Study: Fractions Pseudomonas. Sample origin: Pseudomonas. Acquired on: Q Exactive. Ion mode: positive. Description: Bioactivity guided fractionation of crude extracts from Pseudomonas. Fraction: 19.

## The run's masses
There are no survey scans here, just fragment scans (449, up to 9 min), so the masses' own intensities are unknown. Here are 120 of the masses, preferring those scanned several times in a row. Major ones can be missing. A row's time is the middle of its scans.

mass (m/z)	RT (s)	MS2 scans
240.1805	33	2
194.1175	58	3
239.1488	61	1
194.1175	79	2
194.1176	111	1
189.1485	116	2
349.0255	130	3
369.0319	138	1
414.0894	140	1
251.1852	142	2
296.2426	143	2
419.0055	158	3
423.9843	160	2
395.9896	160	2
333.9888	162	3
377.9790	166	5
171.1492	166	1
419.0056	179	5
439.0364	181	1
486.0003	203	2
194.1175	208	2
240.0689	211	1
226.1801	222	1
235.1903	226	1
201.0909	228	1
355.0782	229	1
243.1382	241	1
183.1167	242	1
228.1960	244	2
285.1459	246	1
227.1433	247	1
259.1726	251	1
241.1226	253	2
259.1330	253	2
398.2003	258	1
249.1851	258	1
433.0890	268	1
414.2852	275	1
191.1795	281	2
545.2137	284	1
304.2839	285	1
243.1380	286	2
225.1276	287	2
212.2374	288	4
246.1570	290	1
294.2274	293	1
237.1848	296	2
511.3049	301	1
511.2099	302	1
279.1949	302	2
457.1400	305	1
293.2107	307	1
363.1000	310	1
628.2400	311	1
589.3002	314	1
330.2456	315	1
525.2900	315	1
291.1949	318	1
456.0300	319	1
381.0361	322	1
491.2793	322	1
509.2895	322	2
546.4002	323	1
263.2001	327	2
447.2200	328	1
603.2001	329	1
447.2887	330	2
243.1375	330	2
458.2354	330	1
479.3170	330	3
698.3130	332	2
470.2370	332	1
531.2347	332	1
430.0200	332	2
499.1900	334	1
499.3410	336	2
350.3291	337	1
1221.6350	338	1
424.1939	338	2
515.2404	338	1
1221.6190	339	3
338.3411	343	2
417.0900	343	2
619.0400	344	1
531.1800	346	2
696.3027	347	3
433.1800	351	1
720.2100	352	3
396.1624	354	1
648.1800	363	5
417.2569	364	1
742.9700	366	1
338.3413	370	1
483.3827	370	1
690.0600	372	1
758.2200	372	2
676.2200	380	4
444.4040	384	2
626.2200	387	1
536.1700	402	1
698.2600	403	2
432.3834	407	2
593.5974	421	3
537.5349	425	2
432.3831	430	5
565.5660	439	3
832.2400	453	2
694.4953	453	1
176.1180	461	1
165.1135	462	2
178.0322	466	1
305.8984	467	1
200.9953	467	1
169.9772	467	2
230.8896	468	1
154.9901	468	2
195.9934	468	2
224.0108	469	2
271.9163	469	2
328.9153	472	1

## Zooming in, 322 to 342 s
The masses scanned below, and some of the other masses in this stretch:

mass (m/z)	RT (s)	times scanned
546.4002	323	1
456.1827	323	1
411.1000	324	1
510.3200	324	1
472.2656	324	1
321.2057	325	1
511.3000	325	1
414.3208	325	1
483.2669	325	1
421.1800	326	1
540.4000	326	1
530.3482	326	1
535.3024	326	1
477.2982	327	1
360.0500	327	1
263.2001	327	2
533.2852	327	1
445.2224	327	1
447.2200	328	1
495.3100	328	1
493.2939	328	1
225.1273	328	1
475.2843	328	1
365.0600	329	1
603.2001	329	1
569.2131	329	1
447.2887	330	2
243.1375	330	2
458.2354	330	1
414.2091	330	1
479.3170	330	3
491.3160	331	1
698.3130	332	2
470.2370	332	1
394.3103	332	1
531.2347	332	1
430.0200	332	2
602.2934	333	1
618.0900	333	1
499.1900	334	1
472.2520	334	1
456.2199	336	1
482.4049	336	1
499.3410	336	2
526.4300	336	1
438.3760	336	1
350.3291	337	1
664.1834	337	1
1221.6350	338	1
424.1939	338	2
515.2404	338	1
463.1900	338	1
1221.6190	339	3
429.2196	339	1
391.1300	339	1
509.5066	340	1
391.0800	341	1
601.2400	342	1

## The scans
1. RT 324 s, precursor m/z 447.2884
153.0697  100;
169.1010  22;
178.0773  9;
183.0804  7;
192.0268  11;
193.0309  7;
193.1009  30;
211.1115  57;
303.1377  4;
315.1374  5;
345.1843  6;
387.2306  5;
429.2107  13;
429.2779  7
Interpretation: Formula candidates: C30H39O3+, score 0.89. If C30H39O3+: peaks explained: 429.2779 C30H37O2+, 387.2306 C27H31O2+, 345.1843 C24H25O2+, 303.1377 C21H19O2+, 211.1115 C15H15O+, 193.1009 C15H13+, 183.0804 C13H11O+, 169.1010 C13H13+, 153.0697 C12H9+.

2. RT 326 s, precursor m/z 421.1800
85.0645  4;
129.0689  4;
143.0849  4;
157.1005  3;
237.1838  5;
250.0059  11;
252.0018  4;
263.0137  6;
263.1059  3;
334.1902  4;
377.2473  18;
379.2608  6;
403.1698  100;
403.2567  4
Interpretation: Precursor loses H2O to 403.1698. Formula candidates: C21H27ClFN4O2+, score 0.37.

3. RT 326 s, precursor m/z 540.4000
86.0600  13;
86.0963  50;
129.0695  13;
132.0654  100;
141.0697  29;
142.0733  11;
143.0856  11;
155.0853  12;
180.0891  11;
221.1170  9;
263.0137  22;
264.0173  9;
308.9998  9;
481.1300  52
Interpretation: Small ions: 155.0853 C12H11+, 143.0856 C11H11+, 141.0697 C11H9+, 132.0654 C5H10NO3+, 129.0695 C10H9+, 86.0963 C5H12N+, 86.0600 C4H8NO+.

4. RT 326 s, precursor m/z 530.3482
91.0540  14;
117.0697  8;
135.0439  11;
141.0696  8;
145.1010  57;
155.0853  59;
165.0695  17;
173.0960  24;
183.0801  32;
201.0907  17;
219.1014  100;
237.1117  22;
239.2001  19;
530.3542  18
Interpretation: Best ion formula, uncertain: C31H48NO6+. Another ion of the same compound would help confirm this. (p = 0.70).
Peak formulas, by exact mass: 91.0540 = C7H7+ | 117.0697 = C9H9+ | 135.0439 = C8H7O2+ | 141.0696 = C11H9+ | 145.1010 = C11H13+ | 155.0853 = C12H11+ | 165.0695 = C13H9+ | 173.0960 = C12H13O+ | 183.0801 = C13H11O+ | 201.0907 = C13H13O2+ | 219.1014 = C13H15O3+ | 237.1117 = C13H17O4+ | 239.2001 = C15H27O2+

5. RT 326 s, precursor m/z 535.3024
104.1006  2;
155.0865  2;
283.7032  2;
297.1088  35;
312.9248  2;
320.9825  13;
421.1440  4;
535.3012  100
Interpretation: Likely formula C31H44O6 ([M+Na]+, ion C31H44NaO6+). A better scan would help confirm this. (p = 0.84).
Peak formulas, by exact mass: 297.1088 = C16H18NaO4+ | 535.3012 = precursor

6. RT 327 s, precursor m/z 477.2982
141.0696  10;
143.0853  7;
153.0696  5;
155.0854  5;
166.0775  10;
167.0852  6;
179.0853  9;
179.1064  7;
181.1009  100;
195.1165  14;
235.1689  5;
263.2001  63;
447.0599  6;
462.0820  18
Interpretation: Small ions: 155.0854 C12H11+, 143.0853 C11H11+, 141.0696 C11H9+. Formula candidates: C31H41O4+, score 0.15.

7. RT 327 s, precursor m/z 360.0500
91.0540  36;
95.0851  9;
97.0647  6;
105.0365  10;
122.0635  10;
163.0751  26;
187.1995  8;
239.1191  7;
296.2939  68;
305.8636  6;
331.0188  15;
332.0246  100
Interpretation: Small ions: 97.0647 C6H9O+, 95.0851 C7H11+, 91.0540 C7H7+.

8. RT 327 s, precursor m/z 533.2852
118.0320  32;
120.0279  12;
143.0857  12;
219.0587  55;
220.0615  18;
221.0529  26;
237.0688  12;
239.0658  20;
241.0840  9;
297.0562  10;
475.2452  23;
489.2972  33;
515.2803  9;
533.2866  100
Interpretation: Best ion formula, uncertain: C31H42NaO6+. A better scan would help confirm this.

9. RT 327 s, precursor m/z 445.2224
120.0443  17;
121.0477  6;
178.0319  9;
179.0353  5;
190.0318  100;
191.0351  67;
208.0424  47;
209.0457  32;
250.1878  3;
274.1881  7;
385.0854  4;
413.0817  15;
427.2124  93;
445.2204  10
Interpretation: Precursor loses H2O to 427.2124.

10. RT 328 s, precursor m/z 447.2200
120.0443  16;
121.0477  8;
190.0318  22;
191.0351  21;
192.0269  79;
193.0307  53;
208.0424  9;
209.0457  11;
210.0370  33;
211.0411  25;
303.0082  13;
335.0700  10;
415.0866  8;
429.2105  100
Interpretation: Precursor loses H2O to 429.2105. Formula candidates: C20H32N4NaO6+, score 0.13.

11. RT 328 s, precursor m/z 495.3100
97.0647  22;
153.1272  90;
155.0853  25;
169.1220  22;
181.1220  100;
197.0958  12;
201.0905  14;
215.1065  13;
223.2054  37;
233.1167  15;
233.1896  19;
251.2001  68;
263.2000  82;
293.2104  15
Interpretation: Best ion formula, uncertain: C31H43O5+. A better scan would help confirm this. (p = 0.69).
Peak formulas, by exact mass: 97.0647 = C6H9O+ | 153.1272 = C10H17O+ | 155.0853 = C12H11+ | 169.1220 = C10H17O2+ | 181.1220 = C11H17O2+ | 197.0958 = C14H13O+ | 201.0905 = C13H13O2+ | 215.1065 = C14H15O2+ | 223.2054 = C15H27O+ | 233.1167 = C14H17O3+ | 233.1896 = C16H25O+ | 251.2001 = C16H27O2+ | 263.2000 = C17H27O2+ | 293.2104 = C18H29O3+

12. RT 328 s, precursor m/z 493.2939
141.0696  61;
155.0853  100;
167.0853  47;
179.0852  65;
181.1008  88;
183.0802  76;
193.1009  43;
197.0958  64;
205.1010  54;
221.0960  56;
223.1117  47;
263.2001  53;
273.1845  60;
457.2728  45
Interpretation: Best ion formula, uncertain: C31H41O5+. (p = 0.72).
Peak formulas, by exact mass: 141.0696 = C11H9+ | 155.0853 = C12H11+ | 167.0853 = C13H11+ | 179.0852 = C14H11+ | 181.1008 = C14H13+ | 183.0802 = C13H11O+ | 193.1009 = C15H13+ | 197.0958 = C14H13O+ | 205.1010 = C16H13+ | 221.0960 = C16H13O+ | 223.1117 = C16H15O+ | 263.2001 = C17H27O2+ | 273.1845 = C18H25O2+ | 457.2728 = C31H37O3+

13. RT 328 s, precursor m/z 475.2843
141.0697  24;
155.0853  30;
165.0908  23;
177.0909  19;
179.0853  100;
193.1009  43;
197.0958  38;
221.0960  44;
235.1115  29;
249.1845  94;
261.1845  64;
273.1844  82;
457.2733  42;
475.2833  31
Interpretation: Best ion formula, uncertain: C31H39O4+. Another ion of the same compound would help confirm this. (p = 0.75).
Peak formulas, by exact mass: 141.0697 = C11H9+ | 155.0853 = C12H11+ | 165.0908 = C10H13O2+ | 177.0909 = C11H13O2+ | 179.0853 = C14H11+ | 193.1009 = C15H13+ | 197.0958 = C14H13O+ | 221.0960 = C16H13O+ | 235.1115 = C17H15O+ | 249.1845 = C16H25O2+ | 261.1845 = C17H25O2+ | 273.1844 = C18H25O2+ | 457.2733 = C31H37O3+ | 475.2833 = precursor

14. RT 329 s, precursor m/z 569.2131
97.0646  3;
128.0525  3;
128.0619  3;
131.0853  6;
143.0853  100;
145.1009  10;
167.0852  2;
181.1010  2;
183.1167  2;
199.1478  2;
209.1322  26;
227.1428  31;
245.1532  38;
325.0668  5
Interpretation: Small ions: 145.1009 C11H13+, 143.0853 C11H11+, 131.0853 C10H11+. Formula candidates: C29H33N2O10+, score 0.26; C32H34NaO8+, score 0.11.

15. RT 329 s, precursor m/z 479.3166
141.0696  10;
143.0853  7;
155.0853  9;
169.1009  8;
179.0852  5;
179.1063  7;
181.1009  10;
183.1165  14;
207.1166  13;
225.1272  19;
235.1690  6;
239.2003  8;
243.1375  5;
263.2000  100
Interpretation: Best ion formula, uncertain: C31H43O4+. A better scan would help confirm this. (p = 0.74).
Peak formulas, by exact mass: 141.0696 = C11H9+ | 143.0853 = C11H11+ | 155.0853 = C12H11+ | 169.1009 = C13H13+ | 179.0852 = C14H11+ | 179.1063 = C11H15O2+ | 181.1009 = C14H13+ | 183.1165 = C14H15+ | 207.1166 = C16H15+ | 225.1272 = C16H17O+ | 235.1690 = C15H23O2+ | 239.2003 = C15H27O2+ | 243.1375 = C16H19O2+ | 263.2000 = C17H27O2+

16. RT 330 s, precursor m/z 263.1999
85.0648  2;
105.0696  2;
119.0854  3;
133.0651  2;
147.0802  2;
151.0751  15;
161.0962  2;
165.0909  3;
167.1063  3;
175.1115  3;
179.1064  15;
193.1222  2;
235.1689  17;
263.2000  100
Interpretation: Composition C17H27O2+; not identified further. (p = 0.99).
Peak formulas, by exact mass: 85.0648 = C5H9O+ | 105.0696 = C8H9+ | 119.0854 = C9H11+ | 133.0651 = C9H9O+ | 147.0802 = C10H11O+ | 151.0751 = C9H11O2+ | 161.0962 = C11H13O+ | 165.0909 = C10H13O2+ | 167.1063 = C10H15O2+ | 175.1115 = C12H15O+ | 179.1064 = C11H15O2+ | 193.1222 = C12H17O2+ | 235.1689 = C15H23O2+ | 263.2000 = precursor

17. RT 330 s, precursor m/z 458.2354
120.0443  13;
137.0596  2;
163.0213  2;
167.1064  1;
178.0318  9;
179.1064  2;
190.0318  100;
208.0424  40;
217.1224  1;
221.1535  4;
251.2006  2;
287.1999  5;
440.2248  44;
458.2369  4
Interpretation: Precursor loses H2O to 440.2248. Formula candidates: C26H36NO4S+, score 0.90. The first would be C26H35NO4S as [M+H]+. If C26H36NO4S+: peaks explained: 440.2248 C26H34NO3S+, 287.1999 C19H27O2+, 208.0424 C10H10NO2S+, 190.0318 C10H8NOS+, 178.0318 C9H8NOS+, 120.0443 C7H6NO+.

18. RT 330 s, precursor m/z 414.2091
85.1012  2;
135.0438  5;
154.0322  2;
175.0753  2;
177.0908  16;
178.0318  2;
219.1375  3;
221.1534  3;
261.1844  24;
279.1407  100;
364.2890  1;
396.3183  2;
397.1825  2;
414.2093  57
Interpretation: Composition C24H32NO3S+; not identified further. (p = 0.96).
Peak formulas, by exact mass: 135.0438 = C8H7O2+ | 177.0908 = C11H13O2+ | 261.1844 = C17H25O2+ | 279.1407 = C16H23O2S+ | 414.2093 = precursor

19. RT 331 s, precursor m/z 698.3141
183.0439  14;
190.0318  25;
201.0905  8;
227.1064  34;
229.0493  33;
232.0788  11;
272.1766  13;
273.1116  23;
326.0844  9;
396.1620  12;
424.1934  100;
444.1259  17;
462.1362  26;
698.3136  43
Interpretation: Formula candidates: C35H49NNaO12+, score 0.13.

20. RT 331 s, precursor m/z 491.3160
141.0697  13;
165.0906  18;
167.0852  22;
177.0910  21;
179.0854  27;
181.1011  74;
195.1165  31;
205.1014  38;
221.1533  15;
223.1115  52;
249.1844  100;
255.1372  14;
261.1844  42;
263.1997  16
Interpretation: Formula candidates: C32H43O4+, score 0.79. If C32H43O4+: peaks explained: 263.1997 C17H27O2+, 261.1844 C17H25O2+, 255.1372 C17H19O2+, 249.1844 C16H25O2+, 223.1115 C16H15O+, 221.1533 C14H21O2+, 205.1014 C16H13+, 195.1165 C15H15+, 181.1011 C14H13+, 179.0854 C14H11+, 177.0910 C11H13O2+, 167.0852 C13H11+, 165.0906 C10H13O2+, 141.0697 C11H9+.

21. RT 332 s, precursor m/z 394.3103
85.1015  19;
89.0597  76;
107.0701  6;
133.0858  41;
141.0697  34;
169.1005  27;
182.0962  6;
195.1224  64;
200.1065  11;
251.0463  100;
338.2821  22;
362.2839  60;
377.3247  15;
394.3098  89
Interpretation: Precursor loses CH4O to 362.2839. Small ions: 169.1005 C13H13+, 141.0697 C11H9+, 107.0701 C4H11O3+, 89.0597 C4H9O2+, 85.1015 C6H13+.

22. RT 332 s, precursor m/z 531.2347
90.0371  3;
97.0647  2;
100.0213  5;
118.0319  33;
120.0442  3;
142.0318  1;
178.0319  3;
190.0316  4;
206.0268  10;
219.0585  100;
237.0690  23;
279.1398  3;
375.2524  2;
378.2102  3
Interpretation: Formula candidates: C28H39N2O4S2+, score 0.17.

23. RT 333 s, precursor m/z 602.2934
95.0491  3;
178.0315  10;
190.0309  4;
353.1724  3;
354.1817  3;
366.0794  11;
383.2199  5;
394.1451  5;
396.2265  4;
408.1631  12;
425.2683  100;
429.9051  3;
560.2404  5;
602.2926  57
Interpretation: Formula candidates: C30H45NNaO10+, score 0.27.

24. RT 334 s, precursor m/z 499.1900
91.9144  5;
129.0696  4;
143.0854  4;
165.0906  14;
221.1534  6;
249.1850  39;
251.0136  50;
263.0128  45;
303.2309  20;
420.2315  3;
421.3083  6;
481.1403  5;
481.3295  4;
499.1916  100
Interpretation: Small ions: 143.0854 C11H11+, 129.0696 C10H9+.

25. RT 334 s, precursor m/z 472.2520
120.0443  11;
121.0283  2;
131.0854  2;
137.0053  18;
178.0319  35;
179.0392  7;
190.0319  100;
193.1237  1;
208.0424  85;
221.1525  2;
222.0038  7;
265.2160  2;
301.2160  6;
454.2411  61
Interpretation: Best ion formula, uncertain: C27H38NO4S+. (p = 0.73).
Peak formulas, by exact mass: 120.0443 = C7H6NO+ | 137.0053 = C7H5OS+ | 178.0319 = C9H8NOS+ | 190.0319 = C10H8NOS+ | 208.0424 = C10H10NO2S+ | 301.2160 = C20H29O2+ | 454.2411 = C27H36NO3S+

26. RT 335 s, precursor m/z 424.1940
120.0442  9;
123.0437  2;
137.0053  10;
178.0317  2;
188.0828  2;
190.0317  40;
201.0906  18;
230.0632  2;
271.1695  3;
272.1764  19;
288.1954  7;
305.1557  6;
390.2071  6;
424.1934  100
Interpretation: Precursor loses H2S to 390.2071. Formula candidates: C25H30NO3S+, score 0.89. The first would be C25H29NO3S as [M+H]+. If C25H30NO3S+: assigned product ions: 390.2071 C25H28NO3+, 305.1557 C18H25O2S+, 288.1954 C18H26NO2+, 271.1695 C18H23O2+, 230.0632 C13H12NOS+, 201.0906 C13H13O2+, 190.0317 C10H8NOS+, 178.0317 C9H8NOS+, 137.0053 C7H5OS+, 123.0437 C7H7O2+, 120.0442 C7H6NO+.

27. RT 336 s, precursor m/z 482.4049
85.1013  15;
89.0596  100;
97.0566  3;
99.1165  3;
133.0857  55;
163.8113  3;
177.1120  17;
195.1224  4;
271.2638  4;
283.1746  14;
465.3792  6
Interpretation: Likely formula C25H52O7 ([M+NH4]+, ion C25H56NO7+). (p = 0.97). Class: Organooxygen compounds.
Peak formulas, by exact mass: 85.1013 = C6H13+ | 283.1746 = C12H27O7+ | 465.3792 = C25H53O7+

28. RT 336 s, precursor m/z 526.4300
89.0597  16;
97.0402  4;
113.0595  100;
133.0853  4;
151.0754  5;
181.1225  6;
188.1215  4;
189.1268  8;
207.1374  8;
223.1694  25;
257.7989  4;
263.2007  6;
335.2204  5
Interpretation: Likely formula C27H56O8 ([M+NH4]+, ion C27H60NO8+). (p = 0.88). Class: Organooxygen compounds. A better scan would help confirm this.
Chance of each structure for C27H56O8 [M+NH4]+: CCCCCCCCCCCCCOCCOCCOCCOCCOCCOCCOCCO 15% | CCCCCCCCCCCC(C)OCCOCCOCCOCCOCCOCCOCCO (in silico) 8% | not listed 77%
Peak formulas, by exact mass: 113.0595 = C6H9O2+ | 151.0754 = C9H11O2+ | 181.1225 = C11H17O2+ | 189.1268 = C13H17O+ | 207.1374 = C13H19O2+ | 223.1694 = C14H23O2+ | 263.2007 = C17H27O2+

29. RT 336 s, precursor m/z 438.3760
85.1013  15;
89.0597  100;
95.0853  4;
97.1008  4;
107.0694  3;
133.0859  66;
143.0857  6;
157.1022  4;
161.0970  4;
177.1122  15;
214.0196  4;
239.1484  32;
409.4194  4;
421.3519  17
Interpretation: Likely formula C23H48O6 ([M+NH4]+, ion C23H52NO6+). (p = 0.97). Class: Organooxygen compounds.
Peak formulas, by exact mass: 85.1013 = C6H13+ | 95.0853 = C7H11+ | 143.0857 = C11H11+ | 239.1484 = C10H23O6+ | 421.3519 = C23H49O6+

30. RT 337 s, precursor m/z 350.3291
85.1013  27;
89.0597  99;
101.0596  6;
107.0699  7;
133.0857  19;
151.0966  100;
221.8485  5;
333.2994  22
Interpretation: Small ions: 107.0699 C4H11O3+, 89.0597 C4H9O2+, 85.1013 C6H13+.

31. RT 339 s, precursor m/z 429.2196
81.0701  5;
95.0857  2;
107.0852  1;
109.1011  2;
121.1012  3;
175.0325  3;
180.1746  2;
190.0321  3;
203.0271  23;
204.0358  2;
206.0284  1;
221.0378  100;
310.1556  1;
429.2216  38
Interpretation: Small ions: 81.0701 C6H9+. Formula candidates: C24H33N2O3S+, score 0.14.

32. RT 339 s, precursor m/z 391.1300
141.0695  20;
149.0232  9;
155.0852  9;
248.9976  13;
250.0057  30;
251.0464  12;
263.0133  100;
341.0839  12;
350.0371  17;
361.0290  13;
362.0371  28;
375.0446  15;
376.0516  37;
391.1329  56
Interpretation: Small ions: 155.0852 C12H11+, 141.0695 C11H9+.

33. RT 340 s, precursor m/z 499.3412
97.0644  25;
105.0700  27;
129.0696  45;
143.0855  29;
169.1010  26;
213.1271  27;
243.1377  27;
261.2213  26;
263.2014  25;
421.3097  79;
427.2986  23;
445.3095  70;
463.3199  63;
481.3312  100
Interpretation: Composition C31H47O5+; not identified further. (p = 1.00).
Peak formulas, by exact mass: 97.0644 = C6H9O+ | 105.0700 = C8H9+ | 129.0696 = C10H9+ | 143.0855 = C11H11+ | 169.1010 = C13H13+ | 213.1271 = C15H17O+ | 243.1377 = C16H19O2+ | 261.2213 = C18H29O+ | 263.2014 = C17H27O2+ | 421.3097 = C29H41O2+ | 427.2986 = C31H39O+ | 445.3095 = C31H41O2+ | 463.3199 = C31H43O3+ | 481.3312 = C31H45O4+

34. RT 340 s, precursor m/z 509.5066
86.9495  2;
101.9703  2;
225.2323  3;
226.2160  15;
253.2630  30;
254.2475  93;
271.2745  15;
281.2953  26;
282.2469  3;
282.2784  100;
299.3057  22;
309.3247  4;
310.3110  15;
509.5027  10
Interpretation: Likely formula C32H64N2O2 ([M+H]+, ion C32H65N2O2+). (p = 0.93). Class: Fatty Acyls.
Chance of each structure for C32H64N2O2 [M+H]+: N-[2-(tetradecanoylamino)ethyl]hexadecanamide, CCCCCCCCCCCCCCCC(=O)NCCNC(=O)CCCCCCCCCCCCC 50% | not listed 50%
Peak formulas, by exact mass: 226.2160 = C14H28NO+ | 253.2630 = C16H33N2+ | 254.2475 = C16H32NO+ | 271.2745 = C16H35N2O+ | 281.2953 = C18H37N2+ | 282.2784 = C18H36NO+ | 299.3057 = C18H39N2O+ | 310.3110 = C20H40NO+ | 509.5027 = precursor

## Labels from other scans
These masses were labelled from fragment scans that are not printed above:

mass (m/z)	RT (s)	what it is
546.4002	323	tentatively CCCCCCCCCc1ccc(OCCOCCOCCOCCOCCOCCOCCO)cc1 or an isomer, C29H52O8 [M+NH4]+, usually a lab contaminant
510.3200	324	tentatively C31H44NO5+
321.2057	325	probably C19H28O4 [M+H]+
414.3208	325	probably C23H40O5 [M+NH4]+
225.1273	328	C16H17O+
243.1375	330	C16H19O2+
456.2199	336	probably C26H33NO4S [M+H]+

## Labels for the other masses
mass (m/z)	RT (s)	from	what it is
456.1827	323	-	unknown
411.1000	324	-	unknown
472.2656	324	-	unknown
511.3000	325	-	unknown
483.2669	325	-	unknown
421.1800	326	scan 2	unknown
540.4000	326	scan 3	unknown
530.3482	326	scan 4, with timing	probably [M+NH4]+ of the molecule that gives 535.3024 (C31H44O6)
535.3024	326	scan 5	probably C31H44O6 [M+Na]+
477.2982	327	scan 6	unknown
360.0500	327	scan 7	unknown
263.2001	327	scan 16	C17H27O2+
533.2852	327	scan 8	tentatively C31H42NaO6+
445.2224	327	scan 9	unknown
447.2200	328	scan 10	unknown
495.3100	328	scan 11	tentatively C31H43O5+
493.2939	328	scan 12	tentatively C31H41O5+
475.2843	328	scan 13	tentatively C31H39O4+
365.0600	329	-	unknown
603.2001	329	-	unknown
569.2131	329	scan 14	unknown
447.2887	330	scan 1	unknown
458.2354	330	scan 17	unknown
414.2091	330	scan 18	C24H32NO3S+
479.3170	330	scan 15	tentatively C31H43O4+
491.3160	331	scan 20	unknown
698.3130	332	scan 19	unknown
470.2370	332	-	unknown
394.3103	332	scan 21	unknown
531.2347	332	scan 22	unknown
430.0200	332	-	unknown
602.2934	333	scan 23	unknown
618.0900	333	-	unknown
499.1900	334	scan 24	unknown
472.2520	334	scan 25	tentatively C27H38NO4S+
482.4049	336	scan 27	probably C25H52O7 [M+NH4]+
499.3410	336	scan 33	C31H47O5+
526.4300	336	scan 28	probably C27H56O8 [M+NH4]+
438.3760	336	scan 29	probably C23H48O6 [M+NH4]+
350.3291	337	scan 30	unknown
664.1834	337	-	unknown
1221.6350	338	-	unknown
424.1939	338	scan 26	unknown
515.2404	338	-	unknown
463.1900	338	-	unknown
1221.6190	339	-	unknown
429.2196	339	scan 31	unknown
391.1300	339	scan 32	unknown
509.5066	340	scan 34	probably C32H64N2O2 [M+H]+
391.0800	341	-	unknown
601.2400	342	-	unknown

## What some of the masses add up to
- At 326 s, 2 masses probably come from one molecule, C31H44O6: 535.3024 [M+Na]+ and 530.3482 [M+NH4]+.